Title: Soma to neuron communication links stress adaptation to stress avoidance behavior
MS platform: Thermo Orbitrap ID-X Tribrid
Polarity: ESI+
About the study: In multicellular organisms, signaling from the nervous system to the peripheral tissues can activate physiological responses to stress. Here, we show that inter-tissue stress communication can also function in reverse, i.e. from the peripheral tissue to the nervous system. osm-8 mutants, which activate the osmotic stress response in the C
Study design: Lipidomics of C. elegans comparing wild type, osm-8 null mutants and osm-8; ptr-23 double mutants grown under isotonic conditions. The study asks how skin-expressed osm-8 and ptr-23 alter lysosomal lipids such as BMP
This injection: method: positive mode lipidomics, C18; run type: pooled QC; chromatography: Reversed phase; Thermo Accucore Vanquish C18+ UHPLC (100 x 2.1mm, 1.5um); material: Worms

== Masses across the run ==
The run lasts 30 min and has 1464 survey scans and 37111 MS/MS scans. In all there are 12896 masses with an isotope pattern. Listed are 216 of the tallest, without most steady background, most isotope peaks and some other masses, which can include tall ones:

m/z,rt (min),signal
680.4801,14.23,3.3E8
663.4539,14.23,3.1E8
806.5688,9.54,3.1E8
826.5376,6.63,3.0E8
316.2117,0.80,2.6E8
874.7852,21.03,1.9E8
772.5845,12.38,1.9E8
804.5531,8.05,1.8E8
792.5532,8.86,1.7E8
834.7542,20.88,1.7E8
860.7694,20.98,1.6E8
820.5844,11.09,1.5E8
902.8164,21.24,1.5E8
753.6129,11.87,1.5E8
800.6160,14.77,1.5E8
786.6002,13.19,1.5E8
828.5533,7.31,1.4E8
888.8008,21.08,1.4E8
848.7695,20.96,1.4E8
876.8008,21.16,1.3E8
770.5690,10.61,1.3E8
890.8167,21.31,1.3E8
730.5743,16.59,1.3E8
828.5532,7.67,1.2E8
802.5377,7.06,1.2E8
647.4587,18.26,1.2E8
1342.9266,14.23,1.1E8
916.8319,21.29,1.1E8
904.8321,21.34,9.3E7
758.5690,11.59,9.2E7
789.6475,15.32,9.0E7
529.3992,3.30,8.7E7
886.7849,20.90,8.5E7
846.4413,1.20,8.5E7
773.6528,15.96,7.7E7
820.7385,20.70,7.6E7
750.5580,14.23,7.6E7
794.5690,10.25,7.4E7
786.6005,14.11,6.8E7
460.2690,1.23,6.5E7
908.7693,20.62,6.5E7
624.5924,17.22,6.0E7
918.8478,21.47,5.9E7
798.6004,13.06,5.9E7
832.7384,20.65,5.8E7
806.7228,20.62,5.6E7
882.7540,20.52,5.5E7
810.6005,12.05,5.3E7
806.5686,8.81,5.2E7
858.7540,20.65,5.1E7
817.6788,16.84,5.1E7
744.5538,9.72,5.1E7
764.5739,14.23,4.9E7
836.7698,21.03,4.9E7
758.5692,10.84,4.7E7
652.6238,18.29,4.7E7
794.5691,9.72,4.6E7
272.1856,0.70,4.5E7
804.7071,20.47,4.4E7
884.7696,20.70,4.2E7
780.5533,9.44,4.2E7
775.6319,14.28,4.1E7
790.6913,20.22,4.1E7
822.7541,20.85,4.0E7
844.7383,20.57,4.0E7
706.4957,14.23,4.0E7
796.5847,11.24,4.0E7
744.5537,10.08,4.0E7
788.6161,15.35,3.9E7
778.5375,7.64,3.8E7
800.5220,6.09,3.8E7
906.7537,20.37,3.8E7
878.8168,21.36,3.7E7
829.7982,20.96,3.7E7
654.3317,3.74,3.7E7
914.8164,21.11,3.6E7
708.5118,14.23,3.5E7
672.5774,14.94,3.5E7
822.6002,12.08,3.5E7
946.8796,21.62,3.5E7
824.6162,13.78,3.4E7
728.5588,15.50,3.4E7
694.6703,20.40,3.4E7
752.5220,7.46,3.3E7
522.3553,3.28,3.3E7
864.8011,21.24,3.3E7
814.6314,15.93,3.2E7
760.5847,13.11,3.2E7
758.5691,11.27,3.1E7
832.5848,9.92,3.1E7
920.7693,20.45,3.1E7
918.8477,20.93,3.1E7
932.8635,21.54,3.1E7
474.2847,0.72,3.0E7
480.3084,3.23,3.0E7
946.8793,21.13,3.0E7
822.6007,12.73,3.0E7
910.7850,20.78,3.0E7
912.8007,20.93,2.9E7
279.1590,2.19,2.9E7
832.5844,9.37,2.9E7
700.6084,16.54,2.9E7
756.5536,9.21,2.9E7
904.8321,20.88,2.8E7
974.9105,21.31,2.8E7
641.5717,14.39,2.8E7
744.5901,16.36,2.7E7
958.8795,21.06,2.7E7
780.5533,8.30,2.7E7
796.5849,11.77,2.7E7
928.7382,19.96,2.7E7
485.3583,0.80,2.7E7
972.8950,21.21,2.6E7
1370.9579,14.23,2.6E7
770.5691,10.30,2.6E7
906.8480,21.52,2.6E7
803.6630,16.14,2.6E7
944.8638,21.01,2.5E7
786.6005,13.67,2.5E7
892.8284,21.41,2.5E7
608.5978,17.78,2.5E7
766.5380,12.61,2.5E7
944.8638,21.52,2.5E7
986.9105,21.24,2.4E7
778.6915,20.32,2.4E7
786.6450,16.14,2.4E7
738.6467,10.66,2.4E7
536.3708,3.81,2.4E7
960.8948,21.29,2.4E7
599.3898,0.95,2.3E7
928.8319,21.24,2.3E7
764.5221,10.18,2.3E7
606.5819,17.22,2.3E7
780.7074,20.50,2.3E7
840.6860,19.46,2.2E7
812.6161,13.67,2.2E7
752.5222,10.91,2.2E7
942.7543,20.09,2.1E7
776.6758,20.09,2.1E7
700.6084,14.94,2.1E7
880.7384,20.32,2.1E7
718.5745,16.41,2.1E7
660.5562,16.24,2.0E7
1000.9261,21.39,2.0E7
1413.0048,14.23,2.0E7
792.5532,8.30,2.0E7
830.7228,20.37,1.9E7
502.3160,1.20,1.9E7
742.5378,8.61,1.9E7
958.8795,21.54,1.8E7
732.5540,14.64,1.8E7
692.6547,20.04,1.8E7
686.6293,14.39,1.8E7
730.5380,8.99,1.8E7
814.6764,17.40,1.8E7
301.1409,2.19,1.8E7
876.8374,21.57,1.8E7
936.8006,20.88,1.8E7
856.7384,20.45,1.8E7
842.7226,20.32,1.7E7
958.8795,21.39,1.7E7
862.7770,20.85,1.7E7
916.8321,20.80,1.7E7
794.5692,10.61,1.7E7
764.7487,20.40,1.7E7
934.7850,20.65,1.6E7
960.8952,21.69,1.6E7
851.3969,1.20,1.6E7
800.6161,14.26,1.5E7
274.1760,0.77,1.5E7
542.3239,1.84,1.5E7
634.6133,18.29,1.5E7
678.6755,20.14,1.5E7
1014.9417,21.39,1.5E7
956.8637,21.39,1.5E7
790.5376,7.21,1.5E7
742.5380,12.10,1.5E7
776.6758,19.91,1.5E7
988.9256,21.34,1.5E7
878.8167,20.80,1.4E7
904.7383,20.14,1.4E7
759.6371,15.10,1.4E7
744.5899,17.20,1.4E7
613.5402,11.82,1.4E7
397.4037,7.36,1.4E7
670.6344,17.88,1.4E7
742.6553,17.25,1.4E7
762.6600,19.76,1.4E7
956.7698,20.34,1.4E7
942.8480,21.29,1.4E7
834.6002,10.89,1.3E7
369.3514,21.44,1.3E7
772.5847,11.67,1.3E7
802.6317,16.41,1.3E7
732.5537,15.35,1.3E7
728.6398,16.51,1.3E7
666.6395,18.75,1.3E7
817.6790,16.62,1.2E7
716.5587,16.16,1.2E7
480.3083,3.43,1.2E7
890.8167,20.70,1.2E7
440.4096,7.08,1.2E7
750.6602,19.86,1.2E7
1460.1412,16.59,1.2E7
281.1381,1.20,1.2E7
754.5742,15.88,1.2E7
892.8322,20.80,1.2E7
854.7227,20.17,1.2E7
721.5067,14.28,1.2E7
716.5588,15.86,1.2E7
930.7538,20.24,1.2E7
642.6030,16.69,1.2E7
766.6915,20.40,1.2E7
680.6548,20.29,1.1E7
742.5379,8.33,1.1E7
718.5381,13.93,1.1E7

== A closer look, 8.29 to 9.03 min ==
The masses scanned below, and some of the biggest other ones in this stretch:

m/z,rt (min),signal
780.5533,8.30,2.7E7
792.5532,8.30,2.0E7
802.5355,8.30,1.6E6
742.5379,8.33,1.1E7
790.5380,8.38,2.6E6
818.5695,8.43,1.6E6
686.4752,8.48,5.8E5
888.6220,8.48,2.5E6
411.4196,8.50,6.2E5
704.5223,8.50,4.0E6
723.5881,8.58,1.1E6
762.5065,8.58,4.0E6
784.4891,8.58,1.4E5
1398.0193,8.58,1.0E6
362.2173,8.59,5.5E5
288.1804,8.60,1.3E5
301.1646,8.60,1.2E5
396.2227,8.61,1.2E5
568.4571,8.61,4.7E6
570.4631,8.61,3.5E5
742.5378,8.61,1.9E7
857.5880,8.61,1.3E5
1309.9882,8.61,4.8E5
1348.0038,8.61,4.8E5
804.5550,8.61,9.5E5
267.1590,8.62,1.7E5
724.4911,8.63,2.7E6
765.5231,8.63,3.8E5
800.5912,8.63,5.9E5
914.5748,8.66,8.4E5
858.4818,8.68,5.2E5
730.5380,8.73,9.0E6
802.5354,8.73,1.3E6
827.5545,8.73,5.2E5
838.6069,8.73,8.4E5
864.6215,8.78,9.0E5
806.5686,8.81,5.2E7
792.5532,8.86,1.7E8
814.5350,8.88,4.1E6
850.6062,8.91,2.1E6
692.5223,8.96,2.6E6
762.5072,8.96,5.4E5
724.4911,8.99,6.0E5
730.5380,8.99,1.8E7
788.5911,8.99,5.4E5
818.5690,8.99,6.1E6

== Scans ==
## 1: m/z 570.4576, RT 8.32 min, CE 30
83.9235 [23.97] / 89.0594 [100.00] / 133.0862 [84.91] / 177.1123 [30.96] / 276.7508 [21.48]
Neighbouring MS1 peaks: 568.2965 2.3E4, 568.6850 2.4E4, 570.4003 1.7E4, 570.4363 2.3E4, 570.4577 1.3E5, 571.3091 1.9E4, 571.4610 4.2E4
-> Fragment formulas: 177.1123 C8H17O4+, 133.0862 C6H13O3+, 89.0594 C4H9O2+. Likely formula C29H60O9 ([M+NH4]+, ion C29H64NO9+). Confidence 0.70.

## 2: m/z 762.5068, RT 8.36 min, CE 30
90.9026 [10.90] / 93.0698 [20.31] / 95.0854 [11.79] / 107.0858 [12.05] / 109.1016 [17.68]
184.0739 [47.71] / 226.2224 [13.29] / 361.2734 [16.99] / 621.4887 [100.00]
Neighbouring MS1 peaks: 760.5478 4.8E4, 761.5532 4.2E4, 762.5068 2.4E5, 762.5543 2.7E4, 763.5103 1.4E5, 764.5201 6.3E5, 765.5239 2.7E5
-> The ion is C43H73NO8P+. Confidence 0.95. Likely class: Glycerophospholipids.

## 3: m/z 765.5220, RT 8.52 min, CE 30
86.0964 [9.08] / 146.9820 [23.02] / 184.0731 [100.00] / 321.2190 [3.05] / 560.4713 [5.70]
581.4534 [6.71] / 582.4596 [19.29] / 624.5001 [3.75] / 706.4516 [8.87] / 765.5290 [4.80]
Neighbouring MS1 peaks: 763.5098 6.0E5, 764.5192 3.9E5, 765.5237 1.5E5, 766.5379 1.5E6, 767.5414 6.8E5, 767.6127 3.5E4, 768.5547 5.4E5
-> Best ion formula, uncertain: C41H76NNaO8P+. Confidence 0.89. Likely class: Glycerophospholipids. What was isolated is the M+1 isotope of that ion.

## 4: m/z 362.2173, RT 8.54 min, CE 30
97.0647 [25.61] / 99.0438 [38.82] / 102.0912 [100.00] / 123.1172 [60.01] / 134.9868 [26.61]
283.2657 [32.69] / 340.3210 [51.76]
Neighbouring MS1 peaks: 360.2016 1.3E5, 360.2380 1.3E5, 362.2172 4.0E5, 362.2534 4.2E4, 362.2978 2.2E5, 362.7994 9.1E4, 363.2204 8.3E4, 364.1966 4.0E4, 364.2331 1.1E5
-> Fragment formulas: 123.1172 C9H15+, 102.0912 C5H12NO+. Best ion formula, uncertain: C17H32NO7+. Confidence 0.81.

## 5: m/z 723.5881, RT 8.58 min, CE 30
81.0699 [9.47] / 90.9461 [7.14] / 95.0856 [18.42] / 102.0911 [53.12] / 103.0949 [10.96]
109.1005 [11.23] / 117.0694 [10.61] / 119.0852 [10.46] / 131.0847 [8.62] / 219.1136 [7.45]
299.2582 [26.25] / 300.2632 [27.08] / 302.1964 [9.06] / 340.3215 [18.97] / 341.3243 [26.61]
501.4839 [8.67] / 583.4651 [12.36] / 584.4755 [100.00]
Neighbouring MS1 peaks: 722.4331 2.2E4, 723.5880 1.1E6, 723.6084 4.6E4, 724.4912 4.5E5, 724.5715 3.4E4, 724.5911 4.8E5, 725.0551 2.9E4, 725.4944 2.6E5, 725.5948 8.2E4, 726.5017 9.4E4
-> Likely formula C42H78N2O7 ([M+H]+, ion C42H79N2O7+). A better scan would help confirm this. Confidence 0.71.
Chance of each structure for C42H78N2O7 [M+H]+: CCCCCCCCCCCCCCCC(=O)OCCN1C(C)(C)CC(OC(=O)CCC(=O)OC2CC(C)(C)N(CCO)C(C)(C)C2)CC1(C)C (in silico): 0.12; not listed: 0.88

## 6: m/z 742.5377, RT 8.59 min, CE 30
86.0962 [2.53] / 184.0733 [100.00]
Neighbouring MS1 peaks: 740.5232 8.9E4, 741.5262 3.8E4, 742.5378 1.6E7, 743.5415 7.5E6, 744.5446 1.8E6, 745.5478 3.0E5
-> Likely formula C41H76NO8P ([M+H]+, ion C41H77NO8P+). Confidence 0.98.

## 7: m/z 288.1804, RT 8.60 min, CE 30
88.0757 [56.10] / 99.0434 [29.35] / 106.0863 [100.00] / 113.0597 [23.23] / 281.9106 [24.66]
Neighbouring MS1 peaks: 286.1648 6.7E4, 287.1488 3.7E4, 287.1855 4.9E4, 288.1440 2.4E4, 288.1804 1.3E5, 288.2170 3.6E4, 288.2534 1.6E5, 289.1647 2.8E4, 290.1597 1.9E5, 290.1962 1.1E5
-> Assigned ions: 113.0597 C6H9O2+, 106.0863 C4H12NO2+, 99.0434 C5H7O2+, 88.0757 C4H10NO+. The ion is C14H26NO5+. Confidence 0.97.

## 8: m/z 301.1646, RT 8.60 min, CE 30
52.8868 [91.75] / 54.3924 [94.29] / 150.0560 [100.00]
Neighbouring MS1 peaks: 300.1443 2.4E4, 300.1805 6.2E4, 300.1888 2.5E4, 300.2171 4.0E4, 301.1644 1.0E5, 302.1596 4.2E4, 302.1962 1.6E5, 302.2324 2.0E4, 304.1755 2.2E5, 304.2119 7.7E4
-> Best ion formula, uncertain: C15H25O6+. Another ion of the same compound would help confirm this. Much of the strong signal is not assigned to this ion.

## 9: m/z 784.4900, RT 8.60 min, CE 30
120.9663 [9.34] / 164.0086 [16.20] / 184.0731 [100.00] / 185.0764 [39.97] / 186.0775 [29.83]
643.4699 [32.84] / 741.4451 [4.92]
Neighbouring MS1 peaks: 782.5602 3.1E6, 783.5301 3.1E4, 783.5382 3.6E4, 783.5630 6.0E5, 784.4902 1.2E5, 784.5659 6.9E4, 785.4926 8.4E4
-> Peaks explained: 741.4451 C41H67NaO8P+, 164.0086 C2H8NNaO4P+. Best ion formula, uncertain: C43H72NNaO8P+. Confidence 0.68. Likely class: Glycerophospholipids.

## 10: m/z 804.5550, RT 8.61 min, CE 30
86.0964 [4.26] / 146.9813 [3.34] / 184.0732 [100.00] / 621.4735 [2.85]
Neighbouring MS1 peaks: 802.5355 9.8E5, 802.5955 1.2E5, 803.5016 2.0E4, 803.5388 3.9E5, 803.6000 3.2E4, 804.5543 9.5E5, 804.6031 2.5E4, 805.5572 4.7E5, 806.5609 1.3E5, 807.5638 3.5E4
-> Assigned ions: 184.0732 C5H15NO4P+, 86.0964 C5H12N+. Lipid PC 38:7 (C46H78NO8P, [M+H]+); chains and positions are not fixed. Confidence 1.00.

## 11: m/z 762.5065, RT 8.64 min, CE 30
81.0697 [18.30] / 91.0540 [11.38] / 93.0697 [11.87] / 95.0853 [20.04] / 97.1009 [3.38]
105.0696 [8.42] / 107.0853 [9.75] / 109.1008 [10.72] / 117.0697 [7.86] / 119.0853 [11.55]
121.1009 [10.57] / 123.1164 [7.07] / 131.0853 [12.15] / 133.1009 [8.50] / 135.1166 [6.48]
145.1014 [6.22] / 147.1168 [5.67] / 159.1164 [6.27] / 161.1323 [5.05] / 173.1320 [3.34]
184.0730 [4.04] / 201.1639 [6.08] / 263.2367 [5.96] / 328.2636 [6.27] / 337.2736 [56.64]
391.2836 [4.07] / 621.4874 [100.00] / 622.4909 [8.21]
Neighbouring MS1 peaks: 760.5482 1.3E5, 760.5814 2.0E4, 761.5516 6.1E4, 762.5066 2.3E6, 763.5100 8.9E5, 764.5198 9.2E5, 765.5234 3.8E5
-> Lipid: PE 38:7 (C43H72NO8P, [M+H]+).

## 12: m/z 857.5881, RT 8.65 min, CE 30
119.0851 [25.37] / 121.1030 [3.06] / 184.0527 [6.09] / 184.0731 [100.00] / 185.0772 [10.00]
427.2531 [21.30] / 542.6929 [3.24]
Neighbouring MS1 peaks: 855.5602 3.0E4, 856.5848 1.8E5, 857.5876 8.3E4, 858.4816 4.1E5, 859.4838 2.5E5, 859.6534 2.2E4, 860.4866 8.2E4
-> Lipid PC 42:9 (C50H82NO8P, [M+H]+); chains and positions are not fixed. What was isolated is the M+1 isotope of that ion. Confidence 0.91.

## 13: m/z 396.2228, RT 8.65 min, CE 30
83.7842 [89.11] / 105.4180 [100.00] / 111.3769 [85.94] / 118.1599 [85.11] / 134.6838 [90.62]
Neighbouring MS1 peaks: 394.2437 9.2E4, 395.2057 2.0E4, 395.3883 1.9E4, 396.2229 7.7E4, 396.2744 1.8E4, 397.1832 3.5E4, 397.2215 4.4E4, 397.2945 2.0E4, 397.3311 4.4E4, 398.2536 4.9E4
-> Best ion formula, uncertain: C17H34NO9+. Another ion of the same compound would help confirm this. Much of the strong signal is not assigned to this ion.

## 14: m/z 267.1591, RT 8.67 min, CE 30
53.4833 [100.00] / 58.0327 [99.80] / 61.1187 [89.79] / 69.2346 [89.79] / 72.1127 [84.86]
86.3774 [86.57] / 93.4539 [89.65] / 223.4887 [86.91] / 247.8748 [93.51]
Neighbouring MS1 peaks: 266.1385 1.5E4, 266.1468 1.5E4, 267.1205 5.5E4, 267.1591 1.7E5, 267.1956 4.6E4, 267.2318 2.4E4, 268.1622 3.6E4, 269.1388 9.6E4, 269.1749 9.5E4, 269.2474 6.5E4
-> The ion is C15H23O4+. A better scan would help confirm this. Much of the strong signal is not assigned to this ion.

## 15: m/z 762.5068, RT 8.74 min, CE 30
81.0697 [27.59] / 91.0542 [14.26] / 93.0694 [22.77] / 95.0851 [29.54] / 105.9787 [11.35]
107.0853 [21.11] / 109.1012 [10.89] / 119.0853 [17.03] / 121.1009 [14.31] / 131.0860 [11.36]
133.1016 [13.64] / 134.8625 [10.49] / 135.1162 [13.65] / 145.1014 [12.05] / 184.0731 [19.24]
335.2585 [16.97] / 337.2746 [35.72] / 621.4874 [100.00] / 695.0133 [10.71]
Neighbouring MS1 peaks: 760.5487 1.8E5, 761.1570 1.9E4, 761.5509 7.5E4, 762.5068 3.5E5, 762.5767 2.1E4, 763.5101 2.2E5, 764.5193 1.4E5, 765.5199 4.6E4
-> Fragment formulas: 621.4874 C41H65O4+, 95.0851 C7H11+, 81.0697 C6H9+. The ion is C43H73NO8P+. Confidence 1.00. Likely class: Glycerophospholipids.

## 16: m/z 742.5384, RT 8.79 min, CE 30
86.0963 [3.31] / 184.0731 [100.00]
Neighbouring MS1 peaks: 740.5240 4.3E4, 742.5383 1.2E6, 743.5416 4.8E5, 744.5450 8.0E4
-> Likely formula C41H76NO8P ([M+H]+, ion C41H77NO8P+). Confidence 0.98. Likely class: Glycerophospholipids.

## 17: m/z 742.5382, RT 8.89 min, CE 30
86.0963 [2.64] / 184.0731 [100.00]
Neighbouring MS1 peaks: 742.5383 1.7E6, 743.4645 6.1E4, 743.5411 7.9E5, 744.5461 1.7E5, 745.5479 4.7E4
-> Likely formula C41H76NO8P ([M+H]+, ion C41H77NO8P+). Confidence 0.98. Likely class: Glycerophospholipids.

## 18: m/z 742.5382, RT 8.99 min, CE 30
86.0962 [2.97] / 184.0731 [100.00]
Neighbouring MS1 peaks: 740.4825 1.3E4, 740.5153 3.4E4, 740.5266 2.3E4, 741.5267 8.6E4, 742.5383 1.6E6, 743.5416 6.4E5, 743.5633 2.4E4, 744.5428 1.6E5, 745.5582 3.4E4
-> Likely formula C41H76NO8P ([M+H]+, ion C41H77NO8P+). Confidence 0.98. Likely class: Glycerophospholipids.

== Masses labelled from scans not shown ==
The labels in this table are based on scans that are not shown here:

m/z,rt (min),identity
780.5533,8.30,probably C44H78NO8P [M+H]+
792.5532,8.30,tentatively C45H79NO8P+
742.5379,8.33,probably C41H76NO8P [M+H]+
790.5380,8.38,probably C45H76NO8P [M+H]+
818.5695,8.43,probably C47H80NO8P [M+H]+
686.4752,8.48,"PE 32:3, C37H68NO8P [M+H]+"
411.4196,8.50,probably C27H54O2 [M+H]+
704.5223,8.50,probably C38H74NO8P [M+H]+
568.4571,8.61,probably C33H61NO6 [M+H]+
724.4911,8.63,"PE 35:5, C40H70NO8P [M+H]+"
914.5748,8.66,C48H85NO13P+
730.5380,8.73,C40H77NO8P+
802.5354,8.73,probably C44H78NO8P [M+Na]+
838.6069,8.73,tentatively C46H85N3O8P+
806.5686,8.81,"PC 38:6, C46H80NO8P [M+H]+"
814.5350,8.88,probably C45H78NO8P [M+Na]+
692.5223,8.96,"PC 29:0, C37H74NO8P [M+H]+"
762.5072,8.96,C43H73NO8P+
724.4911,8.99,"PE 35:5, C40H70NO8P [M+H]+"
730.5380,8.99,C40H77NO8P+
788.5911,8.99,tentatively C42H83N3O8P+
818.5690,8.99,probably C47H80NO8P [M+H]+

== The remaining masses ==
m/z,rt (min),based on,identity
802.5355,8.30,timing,probably [M+Na]+ of the molecule that gives 780.5533 (C44H78NO8P)
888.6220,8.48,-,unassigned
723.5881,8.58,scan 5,probably C42H78N2O7 [M+H]+
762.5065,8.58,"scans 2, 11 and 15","PE 38:7, C43H72NO8P [M+H]+"
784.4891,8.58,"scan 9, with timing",probably [M+Na]+ of the molecule that gives 762.5065 (PE 38:7)
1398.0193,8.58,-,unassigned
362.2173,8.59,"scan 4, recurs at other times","tentatively C17H32NO7+ (perhaps background, or a peak's tail)"
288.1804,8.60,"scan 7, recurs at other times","C14H26NO5+ (perhaps background, or a peak's tail)"
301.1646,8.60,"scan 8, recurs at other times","tentatively C15H25O6+ (the spectrum may be mixed) (perhaps background, or a peak's tail)"
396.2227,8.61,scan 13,tentatively C17H34NO9+ (the spectrum may be mixed)
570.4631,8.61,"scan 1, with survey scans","probably an isotope peak of 568.4571, and not the ion that its scan alone suggests"
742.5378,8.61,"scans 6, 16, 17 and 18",probably C41H76NO8P [M+H]+
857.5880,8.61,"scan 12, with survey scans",probably an isotope peak of 856.5847
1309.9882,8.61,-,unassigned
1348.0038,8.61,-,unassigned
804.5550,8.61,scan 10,"PC 38:7, C46H78NO8P [M+H]+"
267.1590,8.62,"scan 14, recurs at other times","probably C15H23O4+ (the spectrum may be mixed) (perhaps background, or a peak's tail)"
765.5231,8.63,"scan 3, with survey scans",probably an isotope peak of 762.5065
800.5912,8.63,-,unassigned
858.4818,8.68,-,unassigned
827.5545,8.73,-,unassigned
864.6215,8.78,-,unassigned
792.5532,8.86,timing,probably [M+H]+ of the molecule that gives 814.5350 (C45H78NO8P)
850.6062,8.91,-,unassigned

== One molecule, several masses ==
- At 8.30 min, 2 masses probably come from one molecule, C44H78NO8P: 780.5533 [M+H]+ and 802.5355 [M+Na]+.
- At 8.58 min, 2 masses probably come from one molecule, PE 38:7 (C43H72NO8P): 762.5065 [M+H]+ and 784.4891 [M+Na]+.
- At 8.88 min, 2 masses probably come from one molecule, C45H78NO8P: 814.5350 [M+Na]+ and 792.5532 [M+H]+.